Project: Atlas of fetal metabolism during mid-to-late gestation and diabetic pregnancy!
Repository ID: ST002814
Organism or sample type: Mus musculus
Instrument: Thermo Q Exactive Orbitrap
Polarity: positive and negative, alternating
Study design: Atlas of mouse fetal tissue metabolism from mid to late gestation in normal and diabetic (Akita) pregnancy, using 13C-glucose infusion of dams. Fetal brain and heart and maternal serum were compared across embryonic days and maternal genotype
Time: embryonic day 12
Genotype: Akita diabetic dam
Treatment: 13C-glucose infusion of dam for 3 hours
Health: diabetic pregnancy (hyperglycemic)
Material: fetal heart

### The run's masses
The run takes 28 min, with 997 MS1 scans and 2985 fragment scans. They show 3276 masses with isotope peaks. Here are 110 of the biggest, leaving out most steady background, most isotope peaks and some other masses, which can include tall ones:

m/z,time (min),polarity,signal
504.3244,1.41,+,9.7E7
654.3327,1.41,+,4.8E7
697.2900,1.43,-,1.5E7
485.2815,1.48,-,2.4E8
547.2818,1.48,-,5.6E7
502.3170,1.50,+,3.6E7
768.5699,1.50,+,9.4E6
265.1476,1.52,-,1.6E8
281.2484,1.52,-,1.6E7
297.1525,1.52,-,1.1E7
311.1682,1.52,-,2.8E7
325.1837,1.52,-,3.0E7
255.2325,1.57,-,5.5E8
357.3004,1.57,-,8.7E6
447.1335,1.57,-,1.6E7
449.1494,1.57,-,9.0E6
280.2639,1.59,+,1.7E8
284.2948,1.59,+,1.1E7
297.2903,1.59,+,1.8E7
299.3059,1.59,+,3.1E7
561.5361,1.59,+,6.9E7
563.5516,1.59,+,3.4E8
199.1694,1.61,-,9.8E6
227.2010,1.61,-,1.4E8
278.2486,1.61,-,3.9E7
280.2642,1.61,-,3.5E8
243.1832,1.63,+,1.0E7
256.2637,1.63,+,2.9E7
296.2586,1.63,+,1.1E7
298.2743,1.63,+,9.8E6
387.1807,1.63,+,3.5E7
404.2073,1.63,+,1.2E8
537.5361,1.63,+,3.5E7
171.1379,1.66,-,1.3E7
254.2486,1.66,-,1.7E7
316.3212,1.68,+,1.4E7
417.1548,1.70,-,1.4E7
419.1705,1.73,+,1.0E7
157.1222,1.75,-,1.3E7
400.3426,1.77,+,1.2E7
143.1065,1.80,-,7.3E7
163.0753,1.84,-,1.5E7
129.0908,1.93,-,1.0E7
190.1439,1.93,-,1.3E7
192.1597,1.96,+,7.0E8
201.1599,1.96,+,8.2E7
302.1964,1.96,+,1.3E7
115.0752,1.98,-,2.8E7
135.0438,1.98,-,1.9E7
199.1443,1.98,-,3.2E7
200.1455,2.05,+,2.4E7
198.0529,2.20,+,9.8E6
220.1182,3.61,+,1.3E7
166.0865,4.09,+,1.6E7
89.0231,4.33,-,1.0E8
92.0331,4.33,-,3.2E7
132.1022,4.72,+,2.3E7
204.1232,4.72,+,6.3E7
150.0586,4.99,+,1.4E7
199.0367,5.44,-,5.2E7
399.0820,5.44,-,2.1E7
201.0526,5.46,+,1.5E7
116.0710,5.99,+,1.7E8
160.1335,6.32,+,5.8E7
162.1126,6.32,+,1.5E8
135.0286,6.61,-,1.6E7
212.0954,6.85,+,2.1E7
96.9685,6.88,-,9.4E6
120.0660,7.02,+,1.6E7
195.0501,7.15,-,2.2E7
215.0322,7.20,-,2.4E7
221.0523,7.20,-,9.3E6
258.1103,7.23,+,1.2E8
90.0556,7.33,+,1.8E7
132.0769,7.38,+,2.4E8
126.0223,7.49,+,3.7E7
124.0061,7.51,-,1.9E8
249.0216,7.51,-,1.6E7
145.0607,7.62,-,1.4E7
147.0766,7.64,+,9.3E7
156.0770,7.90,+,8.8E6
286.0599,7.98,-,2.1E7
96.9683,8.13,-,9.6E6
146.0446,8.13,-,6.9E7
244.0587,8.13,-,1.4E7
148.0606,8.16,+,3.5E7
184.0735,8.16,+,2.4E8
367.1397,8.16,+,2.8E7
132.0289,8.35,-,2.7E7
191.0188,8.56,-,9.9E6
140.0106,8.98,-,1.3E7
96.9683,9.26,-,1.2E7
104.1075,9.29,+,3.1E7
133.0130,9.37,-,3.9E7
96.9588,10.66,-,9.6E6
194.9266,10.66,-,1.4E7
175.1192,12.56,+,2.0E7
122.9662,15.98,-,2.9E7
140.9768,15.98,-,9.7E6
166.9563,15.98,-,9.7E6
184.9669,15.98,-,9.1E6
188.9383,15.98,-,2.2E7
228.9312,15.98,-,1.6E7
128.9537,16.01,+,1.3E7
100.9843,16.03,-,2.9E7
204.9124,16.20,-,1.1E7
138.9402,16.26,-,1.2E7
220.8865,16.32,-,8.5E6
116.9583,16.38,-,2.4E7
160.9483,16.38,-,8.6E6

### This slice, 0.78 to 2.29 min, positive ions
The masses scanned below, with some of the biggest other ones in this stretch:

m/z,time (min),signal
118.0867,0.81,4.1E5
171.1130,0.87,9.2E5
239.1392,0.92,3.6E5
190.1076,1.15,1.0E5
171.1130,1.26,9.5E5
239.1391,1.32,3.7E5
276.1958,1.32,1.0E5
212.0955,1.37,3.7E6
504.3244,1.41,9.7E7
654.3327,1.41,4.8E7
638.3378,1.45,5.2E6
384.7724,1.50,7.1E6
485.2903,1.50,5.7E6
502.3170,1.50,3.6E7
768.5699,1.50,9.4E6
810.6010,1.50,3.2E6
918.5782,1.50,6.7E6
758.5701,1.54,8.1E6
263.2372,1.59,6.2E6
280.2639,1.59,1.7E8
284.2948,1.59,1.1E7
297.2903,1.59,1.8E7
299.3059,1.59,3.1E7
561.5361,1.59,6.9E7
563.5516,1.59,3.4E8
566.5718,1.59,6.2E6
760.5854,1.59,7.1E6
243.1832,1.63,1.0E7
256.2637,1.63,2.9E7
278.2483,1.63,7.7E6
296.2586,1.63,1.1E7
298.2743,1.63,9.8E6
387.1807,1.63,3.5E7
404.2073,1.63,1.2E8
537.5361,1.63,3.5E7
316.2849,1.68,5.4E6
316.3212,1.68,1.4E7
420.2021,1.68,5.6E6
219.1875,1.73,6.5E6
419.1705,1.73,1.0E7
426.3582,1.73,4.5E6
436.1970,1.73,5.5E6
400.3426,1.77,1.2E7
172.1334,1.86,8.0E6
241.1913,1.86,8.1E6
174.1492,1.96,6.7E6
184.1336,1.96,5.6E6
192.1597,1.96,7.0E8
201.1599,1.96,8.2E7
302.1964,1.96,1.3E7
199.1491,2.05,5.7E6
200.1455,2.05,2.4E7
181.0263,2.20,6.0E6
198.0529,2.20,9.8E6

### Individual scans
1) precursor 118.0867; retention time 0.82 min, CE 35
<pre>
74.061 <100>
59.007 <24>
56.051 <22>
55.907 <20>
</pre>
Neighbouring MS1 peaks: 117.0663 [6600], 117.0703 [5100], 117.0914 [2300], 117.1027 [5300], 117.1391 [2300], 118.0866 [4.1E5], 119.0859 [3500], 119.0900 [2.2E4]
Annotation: Composition C5H12NO2+; not identified further.
Assigned peaks: 56.051: C3H6N+ (loss of C2H6O2) | 74.061: C3H8NO+ (loss of C2H4O)

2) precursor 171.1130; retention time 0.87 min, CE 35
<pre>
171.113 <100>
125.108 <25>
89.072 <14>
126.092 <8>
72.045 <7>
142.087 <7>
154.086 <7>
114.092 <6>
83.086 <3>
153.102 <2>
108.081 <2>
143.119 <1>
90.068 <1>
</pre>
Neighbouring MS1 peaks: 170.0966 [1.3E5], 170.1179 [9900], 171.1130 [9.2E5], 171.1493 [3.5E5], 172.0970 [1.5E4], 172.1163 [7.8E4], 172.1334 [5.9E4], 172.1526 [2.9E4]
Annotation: Composition C8H15N2O2+; not identified further.
Structure candidates for C8H14N2O2 [M+H]+, most likely first: 1,5-diazecane-2,6-dione, O=C1CCCCNC(=O)CCN1: 0.10 | other: 0.90
Assigned peaks: 72.045: C3H6NO+ (loss of C5H9NO) | 83.086: C6H11+ (loss of C2H4N2O2) | 89.072: C3H9N2O+ (loss of C5H6O) | 108.081: C7H10N+ (loss of CH5NO2) | 114.092: C6H12NO+ (loss of C2H3NO) | 125.108: C7H13N2+ (loss of CH2O2) | 126.092: C7H12NO+ (loss of CH3NO) | 142.087: C7H12NO2+ (loss of CH3N) | 153.102: C8H13N2O+ (loss of H2O) | 154.086: C8H12NO2+ (loss of NH3) | 171.113: C8H15N2O2+ precursor

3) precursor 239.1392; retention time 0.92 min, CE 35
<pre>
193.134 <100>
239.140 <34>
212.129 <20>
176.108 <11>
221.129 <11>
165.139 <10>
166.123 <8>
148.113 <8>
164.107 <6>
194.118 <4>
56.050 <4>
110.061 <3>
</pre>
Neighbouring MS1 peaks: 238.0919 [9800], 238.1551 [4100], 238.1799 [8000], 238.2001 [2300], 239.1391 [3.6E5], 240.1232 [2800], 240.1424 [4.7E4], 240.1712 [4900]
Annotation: Composition C12H19N2O3+; not identified further. Likely class: Carboxylic acids and derivatives.
Structure candidates for C12H18N2O3 [M+H]+, most likely first: O=C(O)C1C2CNCC(C2)C2CCCC(=O)N21: 0.04 | 2-amino-6-(2-formyl-5-methylpyrrol-1-yl)hexanoic acid, Cc1ccc(C=O)n1CCCCC(N)C(=O)O (in silico): 0.04 | O=C(O)C1CC2(CN1)CC1(CCCC1)NC2=O: 0.03 | other: 0.89
Assigned peaks: 56.050: C3H6N+ | 148.113: C10H14N+ (loss of C2H5NO3) | 164.107: C10H14NO+ (loss of C2H5NO2) | 165.139: C10H17N2+ (loss of C2H2O3) | 166.123: C10H16NO+ (loss of C2H3NO2) | 176.108: C11H14NO+ (loss of CH5NO2) | 193.134: C11H17N2O+ (loss of CH2O2) | 194.118: C11H16NO2+ (loss of CH3NO) | 212.129: C11H18NO3+ (loss of HCN) | 221.129: C12H17N2O2+ (loss of H2O) | 239.140: C12H19N2O3+ precursor

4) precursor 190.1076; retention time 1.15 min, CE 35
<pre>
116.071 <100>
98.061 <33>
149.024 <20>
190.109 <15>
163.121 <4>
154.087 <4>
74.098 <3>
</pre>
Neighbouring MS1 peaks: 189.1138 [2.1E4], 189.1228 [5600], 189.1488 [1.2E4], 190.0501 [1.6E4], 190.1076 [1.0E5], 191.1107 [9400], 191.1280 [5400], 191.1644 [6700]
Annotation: Composition C8H16NO4+; not identified further. Likely class: Carboxylic acids and derivatives.
Assigned peaks: 98.061: C5H8NO+ (loss of C3H8O3) | 116.071: C5H10NO2+ (loss of C3H6O2) | 190.109: C8H16NO4+ precursor

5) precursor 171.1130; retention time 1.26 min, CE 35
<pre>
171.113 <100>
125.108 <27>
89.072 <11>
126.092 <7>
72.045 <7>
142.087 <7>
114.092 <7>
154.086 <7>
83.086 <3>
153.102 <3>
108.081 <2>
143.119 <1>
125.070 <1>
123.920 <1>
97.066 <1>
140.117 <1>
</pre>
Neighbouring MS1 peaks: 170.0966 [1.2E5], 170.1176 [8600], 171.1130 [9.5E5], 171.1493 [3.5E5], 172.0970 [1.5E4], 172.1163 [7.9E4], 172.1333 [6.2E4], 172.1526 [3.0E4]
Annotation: Composition C8H15N2O2+; not identified further.
Structure candidates for C8H14N2O2 [M+H]+, most likely first: 1,5-diazecane-2,6-dione, O=C1CCCCNC(=O)CCN1: 0.10 | other: 0.90
Assigned peaks: 72.045: C3H6NO+ (loss of C5H9NO) | 83.086: C6H11+ (loss of C2H4N2O2) | 89.072: C3H9N2O+ (loss of C5H6O) | 108.081: C7H10N+ (loss of CH5NO2) | 114.092: C6H12NO+ (loss of C2H3NO) | 125.108: C7H13N2+ (loss of CH2O2) | 126.092: C7H12NO+ (loss of CH3NO) | 142.087: C7H12NO2+ (loss of CH3N) | 153.102: C8H13N2O+ (loss of H2O) | 154.086: C8H12NO2+ (loss of NH3) | 171.113: C8H15N2O2+ precursor

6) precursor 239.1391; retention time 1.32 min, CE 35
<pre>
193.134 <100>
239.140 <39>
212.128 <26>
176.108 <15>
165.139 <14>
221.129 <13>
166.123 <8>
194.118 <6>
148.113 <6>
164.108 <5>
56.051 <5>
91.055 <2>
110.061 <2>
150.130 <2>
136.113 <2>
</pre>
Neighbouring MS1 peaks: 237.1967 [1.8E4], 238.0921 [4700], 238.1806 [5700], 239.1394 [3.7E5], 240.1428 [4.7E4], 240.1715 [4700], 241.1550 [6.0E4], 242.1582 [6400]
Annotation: Composition C12H19N2O3+; not identified further. Likely class: Carboxylic acids and derivatives.
Assigned peaks: 56.051: C3H6N+ | 148.113: C10H14N+ (loss of C2H5NO3) | 164.108: C10H14NO+ (loss of C2H5NO2) | 165.139: C10H17N2+ (loss of C2H2O3) | 166.123: C10H16NO+ (loss of C2H3NO2) | 176.108: C11H14NO+ (loss of CH5NO2) | 193.134: C11H17N2O+ (loss of CH2O2) | 194.118: C11H16NO2+ (loss of CH3NO) | 212.128: C11H18NO3+ (loss of HCN) | 221.129: C12H17N2O2+ (loss of H2O) | 239.140: C12H19N2O3+ precursor

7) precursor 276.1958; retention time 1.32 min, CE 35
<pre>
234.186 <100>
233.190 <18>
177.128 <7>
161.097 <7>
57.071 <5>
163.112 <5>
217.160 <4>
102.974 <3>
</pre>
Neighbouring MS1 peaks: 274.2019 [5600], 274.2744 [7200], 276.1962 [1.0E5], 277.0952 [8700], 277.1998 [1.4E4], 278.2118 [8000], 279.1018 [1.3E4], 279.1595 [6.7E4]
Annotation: Composition C17H26NO2+; not identified further.
Assigned peaks: 57.071: C4H9+ | 161.097: C11H13O+ | 163.112: C11H15O+ | 177.128: C12H17O+ (loss of C5H9NO) | 233.190: C16H25O+ (loss of HNCO) | 234.186: C15H24NO+ (loss of C2H2O)

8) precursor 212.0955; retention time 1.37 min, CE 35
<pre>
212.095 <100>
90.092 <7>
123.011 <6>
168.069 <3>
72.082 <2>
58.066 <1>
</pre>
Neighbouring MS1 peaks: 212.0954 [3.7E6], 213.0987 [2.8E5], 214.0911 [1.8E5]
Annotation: Composition C7H18NO4S+; not identified further. Likely class: Organic sulfonic acids and derivatives.
Assigned peaks: 58.066: C3H8N+ | 72.082: C4H10N+ | 90.092: C4H12NO+ | 123.011: C3H7O3S+ (loss of C4H11NO) | 168.069: C5H14NO3S+ (loss of C2H4O) | 212.095: C7H18NO4S+ precursor

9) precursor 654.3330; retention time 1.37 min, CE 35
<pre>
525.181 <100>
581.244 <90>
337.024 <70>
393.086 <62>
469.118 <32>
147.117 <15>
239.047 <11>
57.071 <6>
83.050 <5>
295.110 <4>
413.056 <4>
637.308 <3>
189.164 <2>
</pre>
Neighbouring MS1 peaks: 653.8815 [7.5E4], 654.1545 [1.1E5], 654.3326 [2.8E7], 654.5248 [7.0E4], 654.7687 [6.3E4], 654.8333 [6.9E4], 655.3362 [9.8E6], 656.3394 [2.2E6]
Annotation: [M+NH4]+ of C33H50O8P2, probably CC(C)(C)c1ccc(OP2(=O)OCC3(CO2)COP(=O)(Oc2ccc(C(C)(C)C)cc2C(C)(C)C)OC3)c(C(C)(C)C)c1. Likely class: Organic phosphoric acids and derivatives.
Structure candidates for C33H50O8P2 [M+NH4]+, most likely first: CC(C)(C)c1ccc(OP2(=O)OCC3(CO2)COP(=O)(Oc2ccc(C(C)(C)C)cc2C(C)(C)C)OC3)c(C(C)(C)C)c1: 0.72 | other: 0.28
Assigned peaks: 57.071: C4H9+ | 83.050: C5H7O+ | 147.117: C11H15+ | 337.024: C11H15O8P2+ | 393.086: C15H23O8P2+ | 469.118: C21H27O8P2+ | 525.181: C25H35O8P2+ | 581.244: C29H43O8P2+ (loss of C4H11N)

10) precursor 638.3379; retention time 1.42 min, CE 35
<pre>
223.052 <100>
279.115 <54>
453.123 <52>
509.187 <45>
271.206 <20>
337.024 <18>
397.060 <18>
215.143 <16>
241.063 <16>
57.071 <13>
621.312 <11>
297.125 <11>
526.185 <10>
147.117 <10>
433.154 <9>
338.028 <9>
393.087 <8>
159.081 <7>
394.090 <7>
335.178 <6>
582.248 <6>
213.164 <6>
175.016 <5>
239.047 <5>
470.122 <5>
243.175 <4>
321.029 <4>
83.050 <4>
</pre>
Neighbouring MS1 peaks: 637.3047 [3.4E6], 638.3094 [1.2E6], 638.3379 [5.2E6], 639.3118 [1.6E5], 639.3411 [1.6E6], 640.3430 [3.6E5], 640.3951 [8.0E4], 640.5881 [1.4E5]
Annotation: Likely formula C33H50O7P2 ([M+NH4]+, ion C33H54NO7P2+). This scan alone may not settle the call.
Structure candidates for C33H50O7P2 [M+NH4]+, most likely first: CC(C)(C)c1ccc(OP2OCC3(CO2)COP(=O)(Oc2ccc(C(C)(C)C)cc2C(C)(C)C)OC3)c(C(C)(C)C)c1: 0.44 | other: 0.56
Assigned peaks: 57.071: C4H9+ | 83.050: C5H7O+ | 147.117: C11H15+ | 159.081: C11H11O+ | 175.016: C6H8O4P+ | 213.164: C16H21+ | 215.143: C15H19O+ | 223.052: C11H12O3P+ | 239.047: C11H12O4P+ | 241.063: C11H14O4P+ | 243.175: C17H23O+ | 271.206: C19H27O+ | 297.125: C15H22O4P+ | 321.029: C11H15O7P2+ | 397.060: C17H19O7P2+ | 433.154: C19H31O7P2+ | 453.123: C21H27O7P2+ | 509.187: C25H35O7P2+ | 621.312: C33H51O7P2+ (loss of NH3)

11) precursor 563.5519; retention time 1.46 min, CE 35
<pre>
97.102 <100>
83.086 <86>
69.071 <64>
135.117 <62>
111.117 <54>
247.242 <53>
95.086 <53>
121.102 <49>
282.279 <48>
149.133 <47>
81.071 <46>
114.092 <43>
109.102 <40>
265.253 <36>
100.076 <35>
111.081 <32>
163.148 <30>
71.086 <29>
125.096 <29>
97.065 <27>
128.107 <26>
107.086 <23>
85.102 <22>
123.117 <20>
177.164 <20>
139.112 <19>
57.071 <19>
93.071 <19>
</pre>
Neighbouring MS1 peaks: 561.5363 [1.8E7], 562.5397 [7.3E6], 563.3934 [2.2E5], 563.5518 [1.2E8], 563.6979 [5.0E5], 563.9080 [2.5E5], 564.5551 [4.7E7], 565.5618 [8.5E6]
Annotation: Probably FA 18:1 amide, C18H35NO, as [2M+H]+. This ion alone may not settle the call.
Assigned peaks: 57.071: C4H9+ | 69.071: C5H9+ | 71.086: C5H11+ | 81.071: C6H9+ | 83.086: C6H11+ | 85.102: C6H13+ | 93.071: C7H9+ | 95.086: C7H11+ | 97.065: C6H9O+ | 97.102: C7H13+ | 100.076: C5H10NO+ | 107.086: C8H11+ | 109.102: C8H13+ | 111.081: C7H11O+ | 111.117: C8H15+ | 114.092: C6H12NO+ | 121.102: C9H13+ | 123.117: C9H15+ | 125.096: C8H13O+ | 128.107: C7H14NO+ | 135.117: C10H15+ | 139.112: C9H15O+ | 149.133: C11H17+ | 163.148: C12H19+ | 177.164: C13H21+ | 247.242: C18H31+ | 265.253: C18H33O+ | 282.279: C18H36NO+

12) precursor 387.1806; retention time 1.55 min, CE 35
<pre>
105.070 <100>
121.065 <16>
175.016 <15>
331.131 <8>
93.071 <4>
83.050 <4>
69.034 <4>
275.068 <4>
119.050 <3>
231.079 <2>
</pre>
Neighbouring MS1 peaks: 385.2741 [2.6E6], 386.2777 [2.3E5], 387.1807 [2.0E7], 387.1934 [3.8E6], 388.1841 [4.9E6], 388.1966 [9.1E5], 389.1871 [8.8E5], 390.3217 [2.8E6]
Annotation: Likely formula C22H26O6 ([M+H]+, ion C22H27O6+).
Structure candidates for C22H26O6 [M+H]+, most likely first: Cc1ccc(C2OC3COC(c4ccc(C)cc4)OC3C(C(O)CO)O2)cc1: 0.51 | Cc1ccc(C2OCC(C(O)C(O)C3COC(c4ccc(C)cc4)O3)O2)cc1: 0.05 | other: 0.44
Assigned peaks: 93.071: C7H9+ | 105.070: C8H9+ | 121.065: C8H9O+

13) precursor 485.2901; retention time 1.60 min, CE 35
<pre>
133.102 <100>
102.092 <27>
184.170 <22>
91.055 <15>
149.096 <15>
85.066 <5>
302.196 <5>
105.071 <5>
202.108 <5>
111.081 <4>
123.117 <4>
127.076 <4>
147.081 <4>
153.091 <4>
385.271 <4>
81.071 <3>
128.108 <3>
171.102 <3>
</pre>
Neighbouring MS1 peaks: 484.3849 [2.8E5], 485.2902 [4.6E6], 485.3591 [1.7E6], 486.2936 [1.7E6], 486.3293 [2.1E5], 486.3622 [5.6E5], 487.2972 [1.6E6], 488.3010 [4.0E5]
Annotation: [M+H]+ of C29H40O6, probably CCCc1ccc(C2OC(C(O)CO)C3OC(c4ccc(CCC)cc4)OC(CCC)C3O2)cc1. Likely class: Benzene and substituted derivatives.
Structure candidates for C29H40O6 [M+H]+, most likely first: CCCc1ccc(C2OC(C(O)CO)C3OC(c4ccc(CCC)cc4)OC(CCC)C3O2)cc1: 0.70 | other: 0.30
Assigned peaks: 85.066: C5H9O+ | 91.055: C7H7+ benzyl/tropylium | 105.071: C8H9+ | 111.081: C7H11O+ | 123.117: C9H15+ | 133.102: C10H13+ | 149.096: C10H13O+

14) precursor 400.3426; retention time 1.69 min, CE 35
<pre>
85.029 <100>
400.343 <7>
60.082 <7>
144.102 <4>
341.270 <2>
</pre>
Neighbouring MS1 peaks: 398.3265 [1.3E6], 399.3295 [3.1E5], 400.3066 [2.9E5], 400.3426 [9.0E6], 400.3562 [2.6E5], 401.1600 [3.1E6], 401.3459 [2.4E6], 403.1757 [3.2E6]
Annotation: Composition C23H46NO4+; not identified further. Likely class: Fatty Acyls.
Assigned peaks: 60.082: C3H10N+ | 85.029: C4H5O2+ | 400.343: C23H46NO4+ precursor

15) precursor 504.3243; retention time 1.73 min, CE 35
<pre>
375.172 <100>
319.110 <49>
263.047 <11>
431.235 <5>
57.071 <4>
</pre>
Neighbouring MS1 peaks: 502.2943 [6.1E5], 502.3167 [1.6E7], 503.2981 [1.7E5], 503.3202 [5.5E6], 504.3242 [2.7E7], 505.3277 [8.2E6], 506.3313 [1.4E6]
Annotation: [M+NH4]+ of C29H43O4P; best candidate, uncertain: CC(C)(C)c1cc2c(c(C(C)(C)C)c1)OP(=O)(O)Oc1c(cc(C(C)(C)C)cc1C(C)(C)C)C2.
Structure candidates for C29H43O4P [M+NH4]+, most likely first: CC(C)(C)c1cc2c(c(C(C)(C)C)c1)OP(=O)(O)Oc1c(cc(C(C)(C)C)cc1C(C)(C)C)C2: 0.61 | other: 0.39
Assigned peaks: 57.071: C4H9+ | 263.047: C13H12O4P+ | 319.110: C17H20O4P+ | 375.172: C21H28O4P+ | 431.235: C25H36O4P+ (loss of C4H11N)

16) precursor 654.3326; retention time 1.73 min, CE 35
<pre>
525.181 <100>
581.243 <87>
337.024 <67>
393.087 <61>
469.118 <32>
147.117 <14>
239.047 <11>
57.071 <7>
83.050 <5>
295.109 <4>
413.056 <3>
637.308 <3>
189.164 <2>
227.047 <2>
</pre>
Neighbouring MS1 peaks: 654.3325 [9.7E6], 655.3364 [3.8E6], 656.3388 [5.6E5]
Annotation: [M+NH4]+ of C33H50O8P2, probably CC(C)(C)c1ccc(OP2(=O)OCC3(CO2)COP(=O)(Oc2ccc(C(C)(C)C)cc2C(C)(C)C)OC3)c(C(C)(C)C)c1. Likely class: Organic phosphoric acids and derivatives.
Structure candidates for C33H50O8P2 [M+NH4]+, most likely first: CC(C)(C)c1ccc(OP2(=O)OCC3(CO2)COP(=O)(Oc2ccc(C(C)(C)C)cc2C(C)(C)C)OC3)c(C(C)(C)C)c1: 0.72 | other: 0.28
Assigned peaks: 57.071: C4H9+ | 83.050: C5H7O+ | 147.117: C11H15+ | 337.024: C11H15O8P2+ | 393.087: C15H23O8P2+ | 469.118: C21H27O8P2+ | 525.181: C25H35O8P2+ | 581.243: C29H43O8P2+ (loss of C4H11N)

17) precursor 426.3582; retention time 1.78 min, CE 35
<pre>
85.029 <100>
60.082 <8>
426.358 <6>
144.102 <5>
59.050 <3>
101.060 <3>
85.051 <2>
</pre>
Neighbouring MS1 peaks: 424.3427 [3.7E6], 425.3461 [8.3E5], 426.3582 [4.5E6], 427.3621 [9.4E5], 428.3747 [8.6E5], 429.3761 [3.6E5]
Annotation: Composition C25H48NO4+; not identified further. Likely class: Fatty Acyls.
Assigned peaks: 60.082: C3H10N+ | 85.029: C4H5O2+ | 144.102: C7H14NO2+ | 426.358: C25H48NO4+ precursor

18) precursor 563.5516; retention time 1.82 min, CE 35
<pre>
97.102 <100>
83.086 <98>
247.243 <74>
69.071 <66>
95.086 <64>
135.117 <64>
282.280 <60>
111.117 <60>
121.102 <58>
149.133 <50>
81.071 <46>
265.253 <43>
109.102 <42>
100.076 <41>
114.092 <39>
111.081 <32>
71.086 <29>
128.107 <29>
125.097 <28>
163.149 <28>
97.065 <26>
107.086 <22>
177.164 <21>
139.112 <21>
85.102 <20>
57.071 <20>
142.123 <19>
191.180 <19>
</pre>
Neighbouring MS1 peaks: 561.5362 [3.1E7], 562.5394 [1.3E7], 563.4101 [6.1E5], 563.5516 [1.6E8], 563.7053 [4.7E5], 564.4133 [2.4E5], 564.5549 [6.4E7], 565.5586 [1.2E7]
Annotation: Composition C36H71N2O2+; not identified further. This scan alone may not settle the call.
Assigned peaks: 57.071: C4H9+ | 69.071: C5H9+ | 71.086: C5H11+ | 81.071: C6H9+ | 83.086: C6H11+ | 85.102: C6H13+ | 95.086: C7H11+ | 97.065: C6H9O+ | 97.102: C7H13+ | 100.076: C5H10NO+ | 107.086: C8H11+ | 109.102: C8H13+ | 111.081: C7H11O+ | 111.117: C8H15+ | 114.092: C6H12NO+ | 121.102: C9H13+ | 125.097: C8H13O+ | 128.107: C7H14NO+ | 135.117: C10H15+ | 139.112: C9H15O+ | 142.123: C8H16NO+ | 149.133: C11H17+ | 163.149: C12H19+ | 177.164: C13H21+ | 191.180: C14H23+ | 247.243: C18H31+ | 265.253: C18H33O+ | 282.280: C18H36NO+

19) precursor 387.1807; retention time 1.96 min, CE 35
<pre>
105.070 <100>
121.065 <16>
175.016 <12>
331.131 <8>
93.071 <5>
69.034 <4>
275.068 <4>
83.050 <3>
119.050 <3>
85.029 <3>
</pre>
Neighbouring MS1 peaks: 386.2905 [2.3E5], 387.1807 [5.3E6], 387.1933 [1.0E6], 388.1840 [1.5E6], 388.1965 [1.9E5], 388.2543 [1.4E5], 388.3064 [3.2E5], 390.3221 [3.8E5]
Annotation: Likely formula C22H26O6 ([M+H]+, ion C22H27O6+).
Structure candidates for C22H26O6 [M+H]+, most likely first: Cc1ccc(C2OC3COC(c4ccc(C)cc4)OC3C(C(O)CO)O2)cc1: 0.51 | Cc1ccc(C2OCC(C(O)C(O)C3COC(c4ccc(C)cc4)O3)O2)cc1: 0.05 | other: 0.44
Assigned peaks: 93.071: C7H9+ | 105.070: C8H9+ | 121.065: C8H9O+

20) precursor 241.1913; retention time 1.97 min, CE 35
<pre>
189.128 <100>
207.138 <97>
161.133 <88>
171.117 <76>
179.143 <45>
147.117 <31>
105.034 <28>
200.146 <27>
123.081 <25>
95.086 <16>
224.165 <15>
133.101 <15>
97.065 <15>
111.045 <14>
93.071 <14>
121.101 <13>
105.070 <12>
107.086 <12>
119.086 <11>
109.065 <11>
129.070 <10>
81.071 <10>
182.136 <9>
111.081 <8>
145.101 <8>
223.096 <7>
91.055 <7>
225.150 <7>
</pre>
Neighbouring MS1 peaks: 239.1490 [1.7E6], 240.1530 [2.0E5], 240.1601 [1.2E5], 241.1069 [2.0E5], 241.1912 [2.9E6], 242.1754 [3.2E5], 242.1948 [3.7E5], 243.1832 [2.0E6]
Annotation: Ion formula probably C13H25N2O2+. This spectrum alone may not be enough to confirm it.
Assigned peaks: 81.071: C6H9+ | 91.055: C7H7+ | 93.071: C7H9+ | 95.086: C7H11+ | 97.065: C6H9O+ | 105.034: C7H5O+ | 105.070: C8H9+ | 107.086: C8H11+ | 109.065: C7H9O+ | 111.045: C6H7O2+ | 111.081: C7H11O+ | 119.086: C9H11+ | 121.101: C9H13+ | 123.081: C8H11O+ | 129.070: C10H9+ | 133.101: C10H13+ | 145.101: C11H13+ | 147.117: C11H15+ | 161.133: C12H17+ | 179.143: C12H19O+ (loss of CH6N2O) | 224.165: C13H22NO2+ (loss of NH3)

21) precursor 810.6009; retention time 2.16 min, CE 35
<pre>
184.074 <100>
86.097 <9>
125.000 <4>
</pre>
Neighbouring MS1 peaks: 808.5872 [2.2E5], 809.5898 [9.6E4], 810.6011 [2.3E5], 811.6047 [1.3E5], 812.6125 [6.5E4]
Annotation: Fragments are those of a phosphatidylcholine. Mass fits PC 38:4, C46H84NO8P, as [M+H]+. Sum composition; the individual chains are not resolved.
Assigned peaks: 86.097: C5H12N+ | 125.000: C2H6O4P+ | 184.074: C5H15NO4P+

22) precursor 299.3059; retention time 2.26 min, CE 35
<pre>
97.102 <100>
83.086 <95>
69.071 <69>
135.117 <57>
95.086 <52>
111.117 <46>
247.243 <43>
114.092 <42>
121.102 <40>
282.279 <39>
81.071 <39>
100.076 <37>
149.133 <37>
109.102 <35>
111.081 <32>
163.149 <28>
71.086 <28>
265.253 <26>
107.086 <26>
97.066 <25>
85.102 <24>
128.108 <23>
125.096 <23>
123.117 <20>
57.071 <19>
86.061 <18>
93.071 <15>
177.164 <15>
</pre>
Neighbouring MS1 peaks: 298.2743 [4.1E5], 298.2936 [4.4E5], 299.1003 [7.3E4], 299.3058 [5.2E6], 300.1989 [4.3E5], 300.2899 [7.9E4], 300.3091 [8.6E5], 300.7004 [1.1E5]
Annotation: This mass peaks at the same time as that of scan 11, and the two masses fit one molecule, C18H35NO, as [2M+H]+ there and [M+NH4]+ here. So this ion is probably C18H39N2O+.
Assigned peaks: 57.071: C4H9+ | 69.071: C5H9+ | 71.086: C5H11+ | 81.071: C6H9+ | 83.086: C6H11+ | 85.102: C6H13+ | 86.061: C4H8NO+ | 93.071: C7H9+ | 95.086: C7H11+ | 97.066: C6H9O+ | 97.102: C7H13+ | 100.076: C5H10NO+ | 107.086: C8H11+ | 109.102: C8H13+ | 111.081: C7H11O+ | 111.117: C8H15+ | 114.092: C6H12NO+ | 121.102: C9H13+ | 123.117: C9H15+ | 125.096: C8H13O+ | 128.108: C7H14NO+ | 135.117: C10H15+ | 149.133: C11H17+ | 163.149: C12H19+ | 282.279: C18H36NO+ (loss of NH3)

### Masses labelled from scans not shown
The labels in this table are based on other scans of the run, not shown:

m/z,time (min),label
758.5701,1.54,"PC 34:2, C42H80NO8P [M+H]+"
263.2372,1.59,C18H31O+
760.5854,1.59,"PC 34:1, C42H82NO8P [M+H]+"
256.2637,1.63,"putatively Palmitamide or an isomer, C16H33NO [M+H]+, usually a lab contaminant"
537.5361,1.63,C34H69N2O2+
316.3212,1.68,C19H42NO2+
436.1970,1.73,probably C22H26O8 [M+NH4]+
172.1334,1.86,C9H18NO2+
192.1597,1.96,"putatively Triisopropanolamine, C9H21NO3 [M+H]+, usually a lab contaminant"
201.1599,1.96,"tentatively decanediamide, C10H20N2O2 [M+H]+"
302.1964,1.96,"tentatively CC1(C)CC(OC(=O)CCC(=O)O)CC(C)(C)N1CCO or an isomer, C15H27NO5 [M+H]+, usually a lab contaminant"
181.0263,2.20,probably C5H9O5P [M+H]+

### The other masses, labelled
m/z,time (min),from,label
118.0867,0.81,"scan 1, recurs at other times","C5H12NO2+ (perhaps background, or a peak's tail)"
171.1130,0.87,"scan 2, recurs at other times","C8H15N2O2+ (perhaps background, or a peak's tail)"
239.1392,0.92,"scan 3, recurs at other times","C12H19N2O3+ (perhaps background, or a peak's tail)"
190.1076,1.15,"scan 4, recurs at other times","C8H16NO4+ (perhaps background, or a peak's tail)"
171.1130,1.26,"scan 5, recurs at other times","C8H15N2O2+ (perhaps background, or a peak's tail)"
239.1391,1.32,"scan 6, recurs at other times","C12H19N2O3+ (perhaps background, or a peak's tail)"
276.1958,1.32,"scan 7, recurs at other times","C17H26NO2+ (perhaps background, or a peak's tail)"
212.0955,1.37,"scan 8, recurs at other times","C7H18NO4S+ (perhaps background, or a peak's tail)"
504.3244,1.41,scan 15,"tentatively CC(C)(C)c1cc2c(c(C(C)(C)C)c1)OP(=O)(O)Oc1c(cc(C(C)(C)C)cc1C(C)(C)C)C2, C29H43O4P [M+NH4]+, usually a lab contaminant"
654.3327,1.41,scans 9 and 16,"likely CC(C)(C)c1ccc(OP2(=O)OCC3(CO2)COP(=O)(Oc2ccc(C(C)(C)C)cc2C(C)(C)C)OC3)c(C(C)(C)C)c1, C33H50O8P2 [M+NH4]+, usually a lab contaminant"
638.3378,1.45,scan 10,probably C33H50O7P2 [M+NH4]+
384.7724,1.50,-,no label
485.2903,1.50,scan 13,"likely CCCc1ccc(C2OC(C(O)CO)C3OC(c4ccc(CCC)cc4)OC(CCC)C3O2)cc1, C29H40O6 [M+H]+"
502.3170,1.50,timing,probably [M+NH4]+ of the molecule that gives 485.2903 (C29H40O6)
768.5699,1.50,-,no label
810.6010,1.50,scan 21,"PC 38:4, C46H84NO8P [M+H]+"
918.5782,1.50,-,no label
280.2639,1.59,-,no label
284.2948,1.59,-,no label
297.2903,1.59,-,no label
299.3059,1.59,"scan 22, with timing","probably [M+NH4]+ of the molecule that gives 563.5516 (likely FA 18:1 amide), usually a lab contaminant"
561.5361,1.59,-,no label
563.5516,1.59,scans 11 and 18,"likely FA 18:1 amide, C18H35NO [2M+H]+, usually a lab contaminant"
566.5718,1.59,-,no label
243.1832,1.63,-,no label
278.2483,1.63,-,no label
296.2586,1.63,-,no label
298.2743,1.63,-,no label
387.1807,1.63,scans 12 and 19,probably C22H26O6 [M+H]+
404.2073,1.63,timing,probably [M+NH4]+ of the molecule that gives 387.1807 (C22H26O6)
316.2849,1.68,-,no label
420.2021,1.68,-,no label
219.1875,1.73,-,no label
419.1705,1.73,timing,probably [M+H]+ of the molecule that gives 436.1970 (C22H26O8)
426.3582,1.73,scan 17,C25H48NO4+
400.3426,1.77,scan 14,C23H46NO4+
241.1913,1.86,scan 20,tentatively C13H25N2O2+
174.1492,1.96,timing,"probably [M+H-H2O]+ of the molecule that gives 192.1597 (putatively Triisopropanolamine), usually a lab contaminant"
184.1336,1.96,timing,probably [M+H-NH3]+ of the molecule that gives 201.1599 (tentatively decanediamide)
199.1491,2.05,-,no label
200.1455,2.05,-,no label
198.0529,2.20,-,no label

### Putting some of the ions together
- At 1.50 min, 2 masses probably come from one molecule, likely CCCc1ccc(C2OC(C(O)CO)C3OC(c4ccc(CCC)cc4)OC(CCC)C3O2)cc1 (C29H40O6): 485.2903 [M+H]+ and 502.3170 [M+NH4]+.
- At 1.59 min, 2 masses probably come from one molecule, likely FA 18:1 amide (C18H35NO), usually a lab contaminant: 563.5516 [2M+H]+ and 299.3059 [M+NH4]+.
- At 1.63 min, 2 masses probably come from one molecule, C22H26O6: 387.1807 [M+H]+ and 404.2073 [M+NH4]+.
- At 1.73 min, 2 masses probably come from one molecule, C22H26O8: 436.1970 [M+NH4]+ and 419.1705 [M+H]+.
- At 1.96 min, 2 masses probably come from one molecule, putatively Triisopropanolamine (C9H21NO3), usually a lab contaminant: 192.1597 [M+H]+ and 174.1492 [M+H-H2O]+.
- At 1.96 min, 2 masses probably come from one molecule, tentatively decanediamide (C10H20N2O2): 201.1599 [M+H]+ and 184.1336 [M+H-NH3]+.